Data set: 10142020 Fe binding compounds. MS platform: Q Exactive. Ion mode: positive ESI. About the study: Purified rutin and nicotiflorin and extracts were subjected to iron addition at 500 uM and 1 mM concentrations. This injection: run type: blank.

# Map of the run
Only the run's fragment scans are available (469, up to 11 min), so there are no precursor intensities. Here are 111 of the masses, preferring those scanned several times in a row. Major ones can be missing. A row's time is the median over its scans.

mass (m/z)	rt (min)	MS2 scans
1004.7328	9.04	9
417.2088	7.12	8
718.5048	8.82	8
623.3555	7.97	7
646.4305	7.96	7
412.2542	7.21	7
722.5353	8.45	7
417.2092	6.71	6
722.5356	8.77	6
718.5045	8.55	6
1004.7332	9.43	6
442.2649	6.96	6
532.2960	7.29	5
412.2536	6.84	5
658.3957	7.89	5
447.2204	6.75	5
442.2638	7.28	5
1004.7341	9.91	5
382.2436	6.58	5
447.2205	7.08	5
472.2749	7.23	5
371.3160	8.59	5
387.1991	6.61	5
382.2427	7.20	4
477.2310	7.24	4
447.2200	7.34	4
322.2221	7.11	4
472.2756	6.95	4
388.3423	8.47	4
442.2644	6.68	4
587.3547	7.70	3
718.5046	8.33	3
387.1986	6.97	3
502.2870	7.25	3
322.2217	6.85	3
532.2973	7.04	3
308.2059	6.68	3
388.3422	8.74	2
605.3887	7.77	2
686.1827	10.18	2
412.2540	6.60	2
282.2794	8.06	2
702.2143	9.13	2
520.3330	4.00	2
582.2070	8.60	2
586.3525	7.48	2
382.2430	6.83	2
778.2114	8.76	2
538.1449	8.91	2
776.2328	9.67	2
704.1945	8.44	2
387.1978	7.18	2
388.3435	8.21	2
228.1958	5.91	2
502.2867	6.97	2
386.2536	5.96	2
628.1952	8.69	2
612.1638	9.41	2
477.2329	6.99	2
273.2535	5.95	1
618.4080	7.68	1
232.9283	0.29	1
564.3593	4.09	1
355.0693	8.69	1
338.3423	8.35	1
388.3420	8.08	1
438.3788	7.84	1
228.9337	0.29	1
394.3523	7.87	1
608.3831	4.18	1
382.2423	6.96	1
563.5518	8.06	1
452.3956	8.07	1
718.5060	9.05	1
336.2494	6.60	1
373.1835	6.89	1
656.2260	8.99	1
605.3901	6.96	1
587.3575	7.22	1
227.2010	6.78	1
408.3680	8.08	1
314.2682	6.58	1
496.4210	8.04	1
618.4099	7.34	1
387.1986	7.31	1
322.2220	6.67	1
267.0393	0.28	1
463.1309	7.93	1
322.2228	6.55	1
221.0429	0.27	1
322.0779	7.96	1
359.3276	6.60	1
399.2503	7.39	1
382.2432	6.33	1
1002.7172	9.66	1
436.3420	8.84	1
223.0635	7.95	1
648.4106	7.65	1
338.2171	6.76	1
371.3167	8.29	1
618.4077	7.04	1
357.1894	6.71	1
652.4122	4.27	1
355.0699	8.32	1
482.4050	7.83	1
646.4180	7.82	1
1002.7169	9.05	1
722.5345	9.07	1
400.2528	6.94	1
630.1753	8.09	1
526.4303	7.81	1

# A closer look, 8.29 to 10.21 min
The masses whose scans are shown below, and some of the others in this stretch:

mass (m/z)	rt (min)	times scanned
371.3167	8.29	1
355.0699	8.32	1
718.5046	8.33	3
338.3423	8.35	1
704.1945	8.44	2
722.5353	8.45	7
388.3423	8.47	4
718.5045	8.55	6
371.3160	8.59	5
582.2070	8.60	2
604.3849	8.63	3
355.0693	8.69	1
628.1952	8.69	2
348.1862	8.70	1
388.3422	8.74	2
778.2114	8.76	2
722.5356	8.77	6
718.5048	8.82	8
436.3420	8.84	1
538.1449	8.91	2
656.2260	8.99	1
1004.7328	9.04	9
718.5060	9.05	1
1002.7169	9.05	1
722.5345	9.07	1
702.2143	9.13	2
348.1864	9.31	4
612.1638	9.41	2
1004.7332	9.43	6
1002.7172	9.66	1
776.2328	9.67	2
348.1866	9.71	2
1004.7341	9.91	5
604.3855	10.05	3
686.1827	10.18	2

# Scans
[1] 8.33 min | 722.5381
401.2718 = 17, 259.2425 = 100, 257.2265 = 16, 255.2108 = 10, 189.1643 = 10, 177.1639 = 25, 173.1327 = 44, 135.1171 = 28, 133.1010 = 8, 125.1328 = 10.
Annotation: C45H72NO6+; most likely C45H68O6 as [M+NH4]+. No structure assigned. Likely class: Prenol lipids.
Structure candidates for C45H68O6 [M+NH4]+, most likely first:
CC(C)c1ccc2c(c1)CCC1C(C)(C(=O)OCC(CO)(CO)COC(=O)C3(C)CCCC4(C)C5CCC(C(C)C)C=C5CCC34)CCCC21C (in silico): 0.08
CC(C)C1=CC2=CCC3C(C)(C(=O)OCCOCCOCOC(=O)C4(C)CCCC5(C)C6CCC(C(C)C)=CC6=CCC45)CCCC3(C)C2CC1: 0.03
other: 0.89
Peak formulas, by exact mass:
125.1328 = C9H17+
133.1010 = C10H13+
135.1171 = C10H15+
173.1327 = C13H17+
177.1639 = C13H21+
189.1643 = C14H21+
255.2108 = C19H27+
257.2265 = C19H29+
259.2425 = C19H31+
401.2718 = C25H37O4+

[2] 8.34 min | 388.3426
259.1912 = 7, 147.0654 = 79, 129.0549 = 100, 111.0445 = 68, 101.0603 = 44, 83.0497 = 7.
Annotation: Ion formula C22H46NO4+; adduct and structure open. Likely class: Fatty Acyls.
Peak formulas, by exact mass:
83.0497 = C5H7O+
101.0603 = C5H9O2+
111.0445 = C6H7O2+
129.0549 = C6H9O3+
147.0654 = C6H11O4+
259.1912 = C14H27O4+

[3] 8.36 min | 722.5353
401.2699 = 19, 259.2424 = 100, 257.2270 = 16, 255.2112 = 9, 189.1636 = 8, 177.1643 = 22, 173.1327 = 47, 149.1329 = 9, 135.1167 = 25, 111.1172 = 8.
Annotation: C45H72NO6+; most likely C45H68O6 as [M+NH4]+. No structure assigned. Likely class: Prenol lipids.
Structure candidates for C45H68O6 [M+NH4]+, most likely first:
CC(C)c1ccc2c(c1)CCC1C(C)(C(=O)OCC(CO)(CO)COC(=O)C3(C)CCCC4(C)C5CCC(C(C)C)C=C5CCC34)CCCC21C (in silico): 0.08
CC(C)C1=CC2=CCC3C(C)(C(=O)OCCOCCOCOC(=O)C4(C)CCCC5(C)C6CCC(C(C)C)=CC6=CCC45)CCCC3(C)C2CC1: 0.03
other: 0.89
Peak formulas, by exact mass:
111.1172 = C8H15+
135.1167 = C10H15+
149.1329 = C11H17+
173.1327 = C13H17+
177.1643 = C13H21+
189.1636 = C14H21+
255.2112 = C19H27+
257.2270 = C19H29+
259.2424 = C19H31+
401.2699 = C25H37O4+

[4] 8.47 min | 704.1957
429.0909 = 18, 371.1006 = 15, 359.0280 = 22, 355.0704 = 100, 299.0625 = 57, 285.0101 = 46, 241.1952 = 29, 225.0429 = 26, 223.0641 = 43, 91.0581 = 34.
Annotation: Likely siloxane background ion.

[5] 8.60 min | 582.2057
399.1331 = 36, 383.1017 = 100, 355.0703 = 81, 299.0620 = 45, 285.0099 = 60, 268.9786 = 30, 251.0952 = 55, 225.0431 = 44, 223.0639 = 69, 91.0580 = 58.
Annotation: Likely siloxane background ion.

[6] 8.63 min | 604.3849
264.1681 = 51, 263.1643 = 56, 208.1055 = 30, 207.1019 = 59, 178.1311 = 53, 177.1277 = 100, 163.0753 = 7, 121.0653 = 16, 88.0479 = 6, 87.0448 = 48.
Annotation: Likely Cc1cc(CCC(=O)OCCOCCOCCOC(=O)CCc2cc(C)c(O)c(C(C)(C)C)c2)cc(C(C)(C)C)c1O (C34H50O8, [M+NH4]+). Likely class: Benzene and substituted derivatives.
Structure candidates for C34H50O8 [M+NH4]+, most likely first:
Cc1cc(CCC(=O)OCCOCCOCCOC(=O)CCc2cc(C)c(O)c(C(C)(C)C)c2)cc(C(C)(C)C)c1O: 0.84
other: 0.16
Peak formulas, by exact mass:
87.0448 = C4H7O2+
121.0653 = C8H9O+
163.0753 = C10H11O2+
177.1277 = C12H17O+ (piece *Cc1cc(C)c(O)c(C(C)(C)C)c1)
207.1019 = C12H15O3+
263.1643 = C16H23O3+ (piece *CCOC(=O)CCc1cc(C)c(O)c(C(C)(C)C)c1)

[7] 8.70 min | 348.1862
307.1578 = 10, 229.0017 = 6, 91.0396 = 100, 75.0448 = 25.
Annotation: Best ion formula, uncertain: C12H30NO10+.
Peak formulas, by exact mass:
75.0448 = C3H7O2+
91.0396 = C3H7O3+

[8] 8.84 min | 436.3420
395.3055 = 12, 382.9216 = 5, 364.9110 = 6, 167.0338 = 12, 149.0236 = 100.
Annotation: C26H46NO4+; most likely C26H42O4 as [M+NH4]+. No structure assigned. Likely class: Benzene and substituted derivatives.
Structure candidates for C26H42O4 [M+NH4]+, most likely first:
Diisononyl phthalate, CC(C)CCCCCCOC(=O)c1ccccc1C(=O)OCCCCCCC(C)C: 0.26
Octyl decyl phthalate, CCCCCCCCCCOC(=O)c1ccccc1C(=O)OCCCCCCCC: 0.06
Di(2,6-dimethyl-4-heptyl) phthalate, CC(C)CC(CC(C)C)OC(=O)c1ccccc1C(=O)OC(CC(C)C)CC(C)C: 0.06
other: 0.62
Peak formulas, by exact mass:
149.0236 = C8H5O3+
167.0338 = C8H7O4+
395.3055 = C23H41NO4+•

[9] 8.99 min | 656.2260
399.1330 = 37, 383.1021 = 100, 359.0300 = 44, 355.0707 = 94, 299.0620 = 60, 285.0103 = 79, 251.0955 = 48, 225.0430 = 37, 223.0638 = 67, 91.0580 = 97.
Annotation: Likely siloxane background ion.

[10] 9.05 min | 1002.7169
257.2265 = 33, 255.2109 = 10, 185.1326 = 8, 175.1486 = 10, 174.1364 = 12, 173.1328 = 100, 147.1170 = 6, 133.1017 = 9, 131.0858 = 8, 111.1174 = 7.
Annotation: Low-mass fragments fit 173.1328 C13H17+, 147.1170 C11H15+, 133.1017 C10H13+, 131.0858 C10H11+, 111.1174 C8H15+. No confident formula. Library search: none.

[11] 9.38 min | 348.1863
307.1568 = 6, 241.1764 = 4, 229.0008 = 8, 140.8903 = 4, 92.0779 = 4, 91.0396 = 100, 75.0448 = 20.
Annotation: Best ion formula, uncertain: C12H30NO10+.
Peak formulas, by exact mass:
75.0448 = C3H7O2+
91.0396 = C3H7O3+

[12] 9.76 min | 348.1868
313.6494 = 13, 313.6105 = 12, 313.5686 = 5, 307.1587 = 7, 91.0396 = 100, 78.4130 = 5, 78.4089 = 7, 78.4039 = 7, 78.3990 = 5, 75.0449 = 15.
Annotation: Best ion formula, uncertain: C12H30NO10+.
Peak formulas, by exact mass:
75.0449 = C3H7O2+
91.0396 = C3H7O3+

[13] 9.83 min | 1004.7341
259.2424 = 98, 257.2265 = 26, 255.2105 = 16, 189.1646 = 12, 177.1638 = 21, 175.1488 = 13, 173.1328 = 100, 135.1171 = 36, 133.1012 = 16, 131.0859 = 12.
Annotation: Best ion formula, uncertain: C65H98NO7+.
Peak formulas, by exact mass:
131.0859 = C10H11+
133.1012 = C10H13+
135.1171 = C10H15+
173.1328 = C13H17+
175.1488 = C13H19+
177.1638 = C13H21+
189.1646 = C14H21+
255.2105 = C19H27+
257.2265 = C19H29+
259.2424 = C19H31+

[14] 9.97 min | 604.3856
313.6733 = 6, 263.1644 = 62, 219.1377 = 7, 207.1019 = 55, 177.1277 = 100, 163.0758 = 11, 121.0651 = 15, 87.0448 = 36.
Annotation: Likely Cc1cc(CCC(=O)OCCOCCOCCOC(=O)CCc2cc(C)c(O)c(C(C)(C)C)c2)cc(C(C)(C)C)c1O (C34H50O8, [M+NH4]+). Likely class: Benzene and substituted derivatives.
Structure candidates for C34H50O8 [M+NH4]+, most likely first:
Cc1cc(CCC(=O)OCCOCCOCCOC(=O)CCc2cc(C)c(O)c(C(C)(C)C)c2)cc(C(C)(C)C)c1O: 0.84
other: 0.16
Peak formulas, by exact mass:
87.0448 = C4H7O2+
121.0651 = C8H9O+
163.0758 = C10H11O2+
177.1277 = C12H17O+ (piece *Cc1cc(C)c(O)c(C(C)(C)C)c1)
207.1019 = C12H15O3+
263.1644 = C16H23O3+ (piece *CCOC(=O)CCc1cc(C)c(O)c(C(C)(C)C)c1)

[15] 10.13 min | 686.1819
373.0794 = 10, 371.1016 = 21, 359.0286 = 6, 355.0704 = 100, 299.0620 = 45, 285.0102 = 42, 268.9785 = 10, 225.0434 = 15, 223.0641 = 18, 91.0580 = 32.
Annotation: Likely siloxane background ion.

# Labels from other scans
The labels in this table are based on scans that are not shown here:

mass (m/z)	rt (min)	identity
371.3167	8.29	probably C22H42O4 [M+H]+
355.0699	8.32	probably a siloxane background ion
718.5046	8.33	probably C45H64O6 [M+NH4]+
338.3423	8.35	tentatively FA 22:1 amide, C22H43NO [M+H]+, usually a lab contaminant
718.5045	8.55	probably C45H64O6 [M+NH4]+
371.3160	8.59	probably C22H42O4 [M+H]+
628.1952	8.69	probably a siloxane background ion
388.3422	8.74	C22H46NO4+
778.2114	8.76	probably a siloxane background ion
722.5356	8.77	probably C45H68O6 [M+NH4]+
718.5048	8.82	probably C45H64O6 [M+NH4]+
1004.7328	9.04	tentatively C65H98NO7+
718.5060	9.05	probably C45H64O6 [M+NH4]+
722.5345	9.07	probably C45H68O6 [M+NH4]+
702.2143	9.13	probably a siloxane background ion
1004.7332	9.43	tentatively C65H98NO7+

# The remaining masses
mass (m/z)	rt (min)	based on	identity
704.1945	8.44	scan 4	probably a siloxane background ion
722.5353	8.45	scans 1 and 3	probably C45H68O6 [M+NH4]+
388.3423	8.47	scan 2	C22H46NO4+
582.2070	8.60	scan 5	probably a siloxane background ion
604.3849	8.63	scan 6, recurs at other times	likely Cc1cc(CCC(=O)OCCOCCOCCOC(=O)CCc2cc(C)c(O)c(C(C)(C)C)c2)cc(C(C)(C)C)c1O, C34H50O8 [M+NH4]+, usually a lab contaminant (perhaps background, or a peak's tail)
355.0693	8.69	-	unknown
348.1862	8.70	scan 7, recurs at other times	tentatively C12H30NO10+ (perhaps background, or a peak's tail)
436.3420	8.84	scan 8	probably C26H42O4 [M+NH4]+
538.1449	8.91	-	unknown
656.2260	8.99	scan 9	probably a siloxane background ion
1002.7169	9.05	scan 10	unknown
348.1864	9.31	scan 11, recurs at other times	tentatively C12H30NO10+ (perhaps background, or a peak's tail)
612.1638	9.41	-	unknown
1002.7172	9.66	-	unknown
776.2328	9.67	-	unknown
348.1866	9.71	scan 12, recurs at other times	tentatively C12H30NO10+ (perhaps background, or a peak's tail)
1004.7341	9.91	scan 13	tentatively C65H98NO7+
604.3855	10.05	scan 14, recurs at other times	likely Cc1cc(CCC(=O)OCCOCCOCCOC(=O)CCc2cc(C)c(O)c(C(C)(C)C)c2)cc(C(C)(C)C)c1O, C34H50O8 [M+NH4]+, usually a lab contaminant (perhaps background, or a peak's tail)
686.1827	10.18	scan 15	probably a siloxane background ion